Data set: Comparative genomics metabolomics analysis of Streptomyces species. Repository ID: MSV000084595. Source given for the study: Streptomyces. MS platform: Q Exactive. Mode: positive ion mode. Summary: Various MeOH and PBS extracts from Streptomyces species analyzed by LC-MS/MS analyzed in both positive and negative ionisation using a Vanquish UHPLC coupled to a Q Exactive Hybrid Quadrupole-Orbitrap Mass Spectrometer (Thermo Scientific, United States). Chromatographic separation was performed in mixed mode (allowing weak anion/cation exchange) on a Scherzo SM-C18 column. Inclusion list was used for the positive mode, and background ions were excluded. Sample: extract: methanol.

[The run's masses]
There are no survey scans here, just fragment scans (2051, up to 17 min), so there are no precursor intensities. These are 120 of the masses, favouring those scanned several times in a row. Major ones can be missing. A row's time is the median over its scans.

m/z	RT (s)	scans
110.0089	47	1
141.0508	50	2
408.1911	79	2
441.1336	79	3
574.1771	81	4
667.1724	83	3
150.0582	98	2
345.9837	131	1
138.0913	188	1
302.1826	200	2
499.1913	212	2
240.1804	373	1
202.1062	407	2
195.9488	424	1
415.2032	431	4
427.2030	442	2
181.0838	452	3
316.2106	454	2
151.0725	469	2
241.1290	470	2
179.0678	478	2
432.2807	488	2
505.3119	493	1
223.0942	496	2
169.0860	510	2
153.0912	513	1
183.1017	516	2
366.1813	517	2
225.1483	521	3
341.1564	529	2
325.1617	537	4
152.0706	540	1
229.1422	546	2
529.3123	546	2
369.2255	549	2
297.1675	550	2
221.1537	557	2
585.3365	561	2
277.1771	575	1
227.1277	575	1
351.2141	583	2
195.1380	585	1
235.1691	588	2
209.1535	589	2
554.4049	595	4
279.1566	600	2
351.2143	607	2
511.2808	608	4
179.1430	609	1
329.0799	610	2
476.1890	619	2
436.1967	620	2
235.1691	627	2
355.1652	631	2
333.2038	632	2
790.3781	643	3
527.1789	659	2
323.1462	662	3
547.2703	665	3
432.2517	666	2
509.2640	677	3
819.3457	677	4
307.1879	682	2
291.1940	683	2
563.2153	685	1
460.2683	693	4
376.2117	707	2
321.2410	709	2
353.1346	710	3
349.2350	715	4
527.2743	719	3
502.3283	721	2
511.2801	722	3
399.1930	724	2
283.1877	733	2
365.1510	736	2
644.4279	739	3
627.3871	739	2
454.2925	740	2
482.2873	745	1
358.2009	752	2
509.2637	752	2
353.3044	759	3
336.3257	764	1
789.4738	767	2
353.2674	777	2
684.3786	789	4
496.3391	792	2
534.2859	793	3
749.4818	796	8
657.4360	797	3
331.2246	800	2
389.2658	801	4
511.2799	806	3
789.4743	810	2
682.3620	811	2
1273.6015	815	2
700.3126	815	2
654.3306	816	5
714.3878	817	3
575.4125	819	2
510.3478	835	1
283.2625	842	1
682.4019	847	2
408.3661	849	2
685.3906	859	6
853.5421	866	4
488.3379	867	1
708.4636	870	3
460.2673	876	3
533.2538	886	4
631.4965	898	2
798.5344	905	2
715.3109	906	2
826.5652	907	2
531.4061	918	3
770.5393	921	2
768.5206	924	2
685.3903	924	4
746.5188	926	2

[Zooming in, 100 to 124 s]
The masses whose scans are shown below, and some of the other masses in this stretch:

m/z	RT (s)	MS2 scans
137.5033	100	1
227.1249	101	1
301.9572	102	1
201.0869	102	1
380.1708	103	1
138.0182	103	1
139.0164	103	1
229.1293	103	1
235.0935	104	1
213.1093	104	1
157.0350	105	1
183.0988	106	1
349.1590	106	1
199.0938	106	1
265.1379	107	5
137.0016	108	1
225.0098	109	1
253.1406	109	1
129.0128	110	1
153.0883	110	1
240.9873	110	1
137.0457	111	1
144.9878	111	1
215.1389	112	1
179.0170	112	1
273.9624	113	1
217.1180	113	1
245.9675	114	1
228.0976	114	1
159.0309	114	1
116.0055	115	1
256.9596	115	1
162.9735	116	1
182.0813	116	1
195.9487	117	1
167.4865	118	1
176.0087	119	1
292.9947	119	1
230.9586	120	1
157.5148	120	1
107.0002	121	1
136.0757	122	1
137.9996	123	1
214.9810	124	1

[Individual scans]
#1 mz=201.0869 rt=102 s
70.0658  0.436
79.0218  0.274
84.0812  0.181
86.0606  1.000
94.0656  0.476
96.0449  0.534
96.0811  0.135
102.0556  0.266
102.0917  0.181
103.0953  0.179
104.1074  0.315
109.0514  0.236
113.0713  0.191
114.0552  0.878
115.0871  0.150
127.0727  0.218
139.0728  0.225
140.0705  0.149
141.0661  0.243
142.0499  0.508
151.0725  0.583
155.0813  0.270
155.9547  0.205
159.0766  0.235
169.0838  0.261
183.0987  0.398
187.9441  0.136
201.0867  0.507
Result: Ion C8H13N2O4+, likely [M+H]+ of C8H12N2O4; structure open. Estimated probability 0.82.
Ranked candidates for C8H12N2O4 [M+H]+: Dihydroclavaminic acid, NCCC1OC2CC(=O)N2C1C(=O)O 8%; NC(CC1CN2C(=O)CC2O1)C(=O)O 5%; something else 87%
Fragment ions: 201.0867: C8H13N2O4+ (precursor); 159.0766: C6H11N2O3+; 155.0813: C7H11N2O2+; 151.0725: C4H11N2O4+; 142.0499: C6H8NO3+; 141.0661: C6H9N2O2+; 140.0705: C7H10NO2+; 115.0871: C5H11N2O+; 114.0552: C5H8NO2+; 113.0713: C5H9N2O+; 102.0917: C5H12NO+; 102.0556: C4H8NO2+; 96.0811: C6H10N+; 96.0449: C5H6NO+; 94.0656: C6H8N+; 86.0606: C4H8NO+; 84.0812: C5H10N+; 70.0658: C4H8N+

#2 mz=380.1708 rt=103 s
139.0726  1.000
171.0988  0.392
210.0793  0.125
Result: Formula only (level 4): C15H22ClN9O, [M+H]+.
Fragment ions: 210.0793: C10H13ClN3+

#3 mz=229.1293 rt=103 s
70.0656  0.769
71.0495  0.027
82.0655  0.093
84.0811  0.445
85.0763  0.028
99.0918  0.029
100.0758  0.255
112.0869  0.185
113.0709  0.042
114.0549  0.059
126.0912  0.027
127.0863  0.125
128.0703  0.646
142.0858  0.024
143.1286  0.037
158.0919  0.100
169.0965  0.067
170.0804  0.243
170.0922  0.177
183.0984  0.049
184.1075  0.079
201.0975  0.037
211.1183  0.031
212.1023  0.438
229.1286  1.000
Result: Ion C9H17N4O3+, likely [M+H]+ of C9H16N4O3; structure open. Estimated probability 0.77. Class: Carboxylic acids and derivatives.
Fragment ions: 229.1286: C9H17N4O3+ (precursor); 184.1075: C8H14N3O2+; 170.0922: C7H12N3O2+; 170.0804: C6H10N4O2+•; 158.0919: C6H12N3O2+; 143.1286: C6H15N4+; 128.0703: C6H10NO2+; 127.0863: C6H11N2O+; 114.0549: C5H8NO2+; 113.0709: C5H9N2O+; 112.0869: C5H10N3+; 100.0758: C5H10NO+; 84.0811: C5H10N+; 82.0655: C5H8N+; 70.0656: C4H8N+

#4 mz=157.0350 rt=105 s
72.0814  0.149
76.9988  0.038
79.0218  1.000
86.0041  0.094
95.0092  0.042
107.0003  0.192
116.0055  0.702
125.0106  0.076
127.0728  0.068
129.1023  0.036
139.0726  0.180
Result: Ion formula probably C4H13O2S2+. The call may need more than this one scan. Some main peaks are unassigned, so the spectrum may be mixed.

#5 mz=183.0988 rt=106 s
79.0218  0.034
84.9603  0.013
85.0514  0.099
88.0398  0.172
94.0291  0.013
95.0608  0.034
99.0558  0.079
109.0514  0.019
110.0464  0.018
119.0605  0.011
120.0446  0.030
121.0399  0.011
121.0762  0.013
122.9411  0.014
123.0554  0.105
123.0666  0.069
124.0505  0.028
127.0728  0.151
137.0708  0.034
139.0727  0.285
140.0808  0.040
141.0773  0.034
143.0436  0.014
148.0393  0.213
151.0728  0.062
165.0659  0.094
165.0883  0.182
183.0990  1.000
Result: Ion C6H11N6O+, likely [M+H]+ of C6H10N6O; structure open. Estimated probability 0.91.
Ranked candidates for C6H10N6O [M+H]+: 2-N-(oxiran-2-ylmethyl)-1,3,5-triazine-2,4,6-triamine, Nc1nc(N)nc(NCC2CO2)n1 16%; Nc1nc(N)nc(NC2CC2O)n1 (in silico) 5%; CC(=O)CNc1nc(N)nc(N)n1 (in silico) 3%; something else 76%
Fragment ions: 183.0990: C6H11N6O+ (precursor); 165.0883: C6H9N6+; 165.0659: C6H7N5O+•; 137.0708: C5H7N5+•; 124.0505: C5H6N3O+; 123.0666: C5H7N4+; 109.0514: C4H5N4+; 99.0558: C4H7N2O+

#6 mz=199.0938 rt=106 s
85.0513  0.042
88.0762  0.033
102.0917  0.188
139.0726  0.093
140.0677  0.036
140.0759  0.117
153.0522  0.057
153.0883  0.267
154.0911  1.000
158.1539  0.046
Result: Ion formula probably C6H11N6O2+. A better scan would help confirm this. Some main peaks are unassigned, so the spectrum may be mixed.

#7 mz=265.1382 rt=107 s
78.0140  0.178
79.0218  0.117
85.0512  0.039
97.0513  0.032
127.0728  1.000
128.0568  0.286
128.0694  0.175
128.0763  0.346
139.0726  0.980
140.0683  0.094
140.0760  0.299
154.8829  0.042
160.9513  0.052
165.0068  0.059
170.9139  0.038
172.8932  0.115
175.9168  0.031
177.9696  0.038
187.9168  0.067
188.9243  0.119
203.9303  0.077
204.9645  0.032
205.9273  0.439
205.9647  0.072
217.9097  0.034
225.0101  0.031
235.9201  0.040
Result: [M+H]+ of C7H12N12; best candidate, uncertain: Nc1nc(N)nc(NCNc2nc(N)nc(N)n2)n1.

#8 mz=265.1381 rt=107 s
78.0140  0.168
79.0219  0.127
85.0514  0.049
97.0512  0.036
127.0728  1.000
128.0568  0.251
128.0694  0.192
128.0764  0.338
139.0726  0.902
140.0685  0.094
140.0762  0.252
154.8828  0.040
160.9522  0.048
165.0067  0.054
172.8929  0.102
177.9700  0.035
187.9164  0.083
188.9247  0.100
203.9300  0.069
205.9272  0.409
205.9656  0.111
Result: [M+H]+ of C7H12N12; best candidate, uncertain: Nc1nc(N)nc(NCNc2nc(N)nc(N)n2)n1.

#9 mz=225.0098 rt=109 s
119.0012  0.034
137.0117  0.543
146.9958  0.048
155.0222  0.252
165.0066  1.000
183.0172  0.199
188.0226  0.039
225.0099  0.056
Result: Ion formula probably C7H10KN2O2S+. Estimated probability 0.85.
Fragment ions: 225.0099: C7H10KN2O2S+ (precursor); 165.0066: C5H6KN2O2+; 155.0222: C4H8KN2O2+; 146.9958: C5H4KN2O+; 137.0117: C4H6KN2O+

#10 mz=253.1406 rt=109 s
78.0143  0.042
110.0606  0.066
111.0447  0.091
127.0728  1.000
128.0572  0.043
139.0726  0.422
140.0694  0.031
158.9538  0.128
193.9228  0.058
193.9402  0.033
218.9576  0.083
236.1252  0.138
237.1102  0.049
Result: Possibly a dimer of the ion at 127.0728.

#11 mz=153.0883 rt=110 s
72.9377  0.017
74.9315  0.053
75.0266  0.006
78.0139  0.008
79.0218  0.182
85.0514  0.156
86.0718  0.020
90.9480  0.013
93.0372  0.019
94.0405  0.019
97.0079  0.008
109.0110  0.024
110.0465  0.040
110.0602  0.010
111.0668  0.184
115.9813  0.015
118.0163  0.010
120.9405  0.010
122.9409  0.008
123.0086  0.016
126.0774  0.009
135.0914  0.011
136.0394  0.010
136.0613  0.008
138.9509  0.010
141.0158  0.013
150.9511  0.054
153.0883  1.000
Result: Ion formula probably C5H9N6+. Estimated probability 0.53.
Fragment ions: 153.0883: C5H9N6+ (precursor); 136.0613: C5H6N5+; 111.0668: C4H7N4+; 94.0405: C4H4N3+; 86.0718: C3H8N3+

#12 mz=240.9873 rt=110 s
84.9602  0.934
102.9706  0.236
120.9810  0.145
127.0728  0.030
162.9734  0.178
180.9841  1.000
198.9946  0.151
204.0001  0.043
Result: Reads as inorganic or metal-containing ion. Estimated probability 0.80.

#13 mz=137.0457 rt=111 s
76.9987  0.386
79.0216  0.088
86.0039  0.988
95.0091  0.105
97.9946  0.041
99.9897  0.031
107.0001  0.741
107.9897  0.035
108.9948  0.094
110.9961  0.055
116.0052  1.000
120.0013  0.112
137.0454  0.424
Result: Ion C5H5N4O+, likely [M+H]+ of C5H4N4O; structure open. Some main peaks are unassigned, so the spectrum may be mixed.

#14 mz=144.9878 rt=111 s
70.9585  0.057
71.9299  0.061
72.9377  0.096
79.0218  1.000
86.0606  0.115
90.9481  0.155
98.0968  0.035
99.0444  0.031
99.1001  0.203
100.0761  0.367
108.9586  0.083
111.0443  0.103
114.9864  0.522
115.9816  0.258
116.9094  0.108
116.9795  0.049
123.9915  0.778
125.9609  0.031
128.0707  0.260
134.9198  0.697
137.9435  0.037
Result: Unknown.

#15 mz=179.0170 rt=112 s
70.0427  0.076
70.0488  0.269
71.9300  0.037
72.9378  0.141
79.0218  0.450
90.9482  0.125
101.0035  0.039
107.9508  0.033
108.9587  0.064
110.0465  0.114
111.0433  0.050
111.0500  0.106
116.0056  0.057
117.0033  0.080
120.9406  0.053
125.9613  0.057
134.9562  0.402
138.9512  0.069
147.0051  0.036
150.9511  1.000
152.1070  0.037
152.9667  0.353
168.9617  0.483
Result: Reads as inorganic or metal-containing ion. Estimated probability 0.80.

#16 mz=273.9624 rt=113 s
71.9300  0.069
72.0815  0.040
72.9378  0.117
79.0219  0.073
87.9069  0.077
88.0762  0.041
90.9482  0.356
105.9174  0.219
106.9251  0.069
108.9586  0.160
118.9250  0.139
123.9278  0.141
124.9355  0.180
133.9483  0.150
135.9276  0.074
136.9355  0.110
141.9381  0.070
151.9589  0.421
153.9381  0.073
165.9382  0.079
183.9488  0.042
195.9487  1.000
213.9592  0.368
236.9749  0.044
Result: Reads as inorganic or metal-containing ion. Estimated probability 0.80.

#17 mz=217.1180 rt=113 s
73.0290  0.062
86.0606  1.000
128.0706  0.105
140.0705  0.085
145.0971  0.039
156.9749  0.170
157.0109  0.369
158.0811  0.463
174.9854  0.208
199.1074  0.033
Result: Composition C9H17N2O4+; not identified further. Estimated probability 1.00.
Fragment ions: 158.0811: C7H12NO3+; 140.0705: C7H10NO2+; 128.0706: C6H10NO2+; 86.0606: C4H8NO+; 73.0290: C3H5O2+

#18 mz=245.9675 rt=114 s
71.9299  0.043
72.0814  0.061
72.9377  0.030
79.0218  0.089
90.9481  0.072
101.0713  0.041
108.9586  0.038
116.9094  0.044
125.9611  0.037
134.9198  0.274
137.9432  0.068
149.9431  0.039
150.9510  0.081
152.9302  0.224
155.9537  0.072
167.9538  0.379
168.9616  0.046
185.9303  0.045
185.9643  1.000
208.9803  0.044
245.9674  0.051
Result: Reads as inorganic or metal-containing ion. Estimated probability 0.80.

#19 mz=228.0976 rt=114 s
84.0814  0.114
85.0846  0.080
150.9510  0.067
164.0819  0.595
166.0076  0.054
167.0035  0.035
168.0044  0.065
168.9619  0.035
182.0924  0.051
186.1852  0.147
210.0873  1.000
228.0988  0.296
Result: Ion C9H14N3O4+, likely [M+H]+ of C9H13N3O4; structure open. Estimated probability 0.94.
Fragment ions: 228.0988: C9H14N3O4+ (precursor); 210.0873: C9H12N3O3+; 182.0924: C8H12N3O2+; 164.0819: C8H10N3O+; 84.0814: C5H10N+

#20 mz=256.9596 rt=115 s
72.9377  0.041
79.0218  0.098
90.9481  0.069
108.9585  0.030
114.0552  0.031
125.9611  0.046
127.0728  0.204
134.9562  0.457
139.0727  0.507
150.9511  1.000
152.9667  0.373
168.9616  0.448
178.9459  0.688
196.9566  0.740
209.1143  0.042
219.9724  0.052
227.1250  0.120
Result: Reads as inorganic or metal-containing ion. Estimated probability 0.80.

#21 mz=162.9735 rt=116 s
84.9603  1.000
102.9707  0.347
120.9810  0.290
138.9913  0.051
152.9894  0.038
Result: Probably not a sample metabolite as such: calcium adduct ion, CaC3H7O3S+. Estimated probability 0.65.

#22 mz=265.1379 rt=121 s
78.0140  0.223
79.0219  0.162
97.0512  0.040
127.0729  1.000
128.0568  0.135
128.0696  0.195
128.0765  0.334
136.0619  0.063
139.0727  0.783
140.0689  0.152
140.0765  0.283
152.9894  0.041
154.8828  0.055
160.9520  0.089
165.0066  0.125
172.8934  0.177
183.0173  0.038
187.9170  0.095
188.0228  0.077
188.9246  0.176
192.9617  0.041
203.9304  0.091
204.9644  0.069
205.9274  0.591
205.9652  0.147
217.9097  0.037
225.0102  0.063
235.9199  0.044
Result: [M+H]+ of C7H12N12; best candidate, uncertain: Nc1nc(N)nc(NCNc2nc(N)nc(N)n2)n1. Some main peaks are unassigned, so the spectrum may be mixed.

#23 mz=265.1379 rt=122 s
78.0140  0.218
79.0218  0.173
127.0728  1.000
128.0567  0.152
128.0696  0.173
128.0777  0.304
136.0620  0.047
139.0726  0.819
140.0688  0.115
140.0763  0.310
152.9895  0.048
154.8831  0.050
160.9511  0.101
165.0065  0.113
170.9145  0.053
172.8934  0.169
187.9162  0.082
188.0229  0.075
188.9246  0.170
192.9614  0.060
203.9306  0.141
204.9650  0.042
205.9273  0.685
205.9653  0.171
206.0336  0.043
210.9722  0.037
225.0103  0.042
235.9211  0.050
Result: [M+H]+ of C7H12N12; best candidate, uncertain: Nc1nc(N)nc(NCNc2nc(N)nc(N)n2)n1. Some main peaks are unassigned, so the spectrum may be mixed.

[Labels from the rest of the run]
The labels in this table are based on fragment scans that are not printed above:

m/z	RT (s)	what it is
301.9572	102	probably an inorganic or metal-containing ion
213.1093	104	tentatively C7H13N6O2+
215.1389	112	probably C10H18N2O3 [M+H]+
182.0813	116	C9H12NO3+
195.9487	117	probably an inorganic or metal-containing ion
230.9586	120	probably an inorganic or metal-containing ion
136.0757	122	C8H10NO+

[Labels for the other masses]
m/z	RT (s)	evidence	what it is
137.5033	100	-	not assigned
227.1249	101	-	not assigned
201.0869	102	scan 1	probably C8H12N2O4 [M+H]+
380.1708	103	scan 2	probably C15H22ClN9O [M+H]+
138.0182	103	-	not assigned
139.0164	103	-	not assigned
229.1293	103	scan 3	probably C9H16N4O3 [M+H]+
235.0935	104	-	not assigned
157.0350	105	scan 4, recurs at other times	tentatively C4H13O2S2+ (the spectrum may be mixed) (perhaps background, or a peak's tail)
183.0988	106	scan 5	probably C6H10N6O [M+H]+
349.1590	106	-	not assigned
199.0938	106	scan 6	tentatively C6H11N6O2+ (the spectrum may be mixed)
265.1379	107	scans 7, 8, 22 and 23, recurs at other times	tentatively Nc1nc(N)nc(NCNc2nc(N)nc(N)n2)n1, C7H12N12 [M+H]+, usually a lab contaminant (perhaps background, or a peak's tail)
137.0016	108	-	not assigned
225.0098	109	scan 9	tentatively C7H10KN2O2S+
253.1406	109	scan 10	not assigned
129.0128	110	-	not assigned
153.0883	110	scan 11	tentatively C5H9N6+
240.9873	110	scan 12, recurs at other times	probably an inorganic or metal-containing ion (perhaps background, or a peak's tail)
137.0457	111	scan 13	probably C5H4N4O [M+H]+ (the spectrum may be mixed)
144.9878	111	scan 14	not assigned
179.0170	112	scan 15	probably an inorganic or metal-containing ion
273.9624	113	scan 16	probably an inorganic or metal-containing ion
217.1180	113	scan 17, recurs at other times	C9H17N2O4+ (perhaps background, or a peak's tail)
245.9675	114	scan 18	probably an inorganic or metal-containing ion
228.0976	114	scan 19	probably C9H13N3O4 [M+H]+
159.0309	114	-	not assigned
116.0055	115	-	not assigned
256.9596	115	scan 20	probably an inorganic or metal-containing ion
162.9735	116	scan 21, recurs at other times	probably a calcium adduct ion (perhaps background, or a peak's tail)
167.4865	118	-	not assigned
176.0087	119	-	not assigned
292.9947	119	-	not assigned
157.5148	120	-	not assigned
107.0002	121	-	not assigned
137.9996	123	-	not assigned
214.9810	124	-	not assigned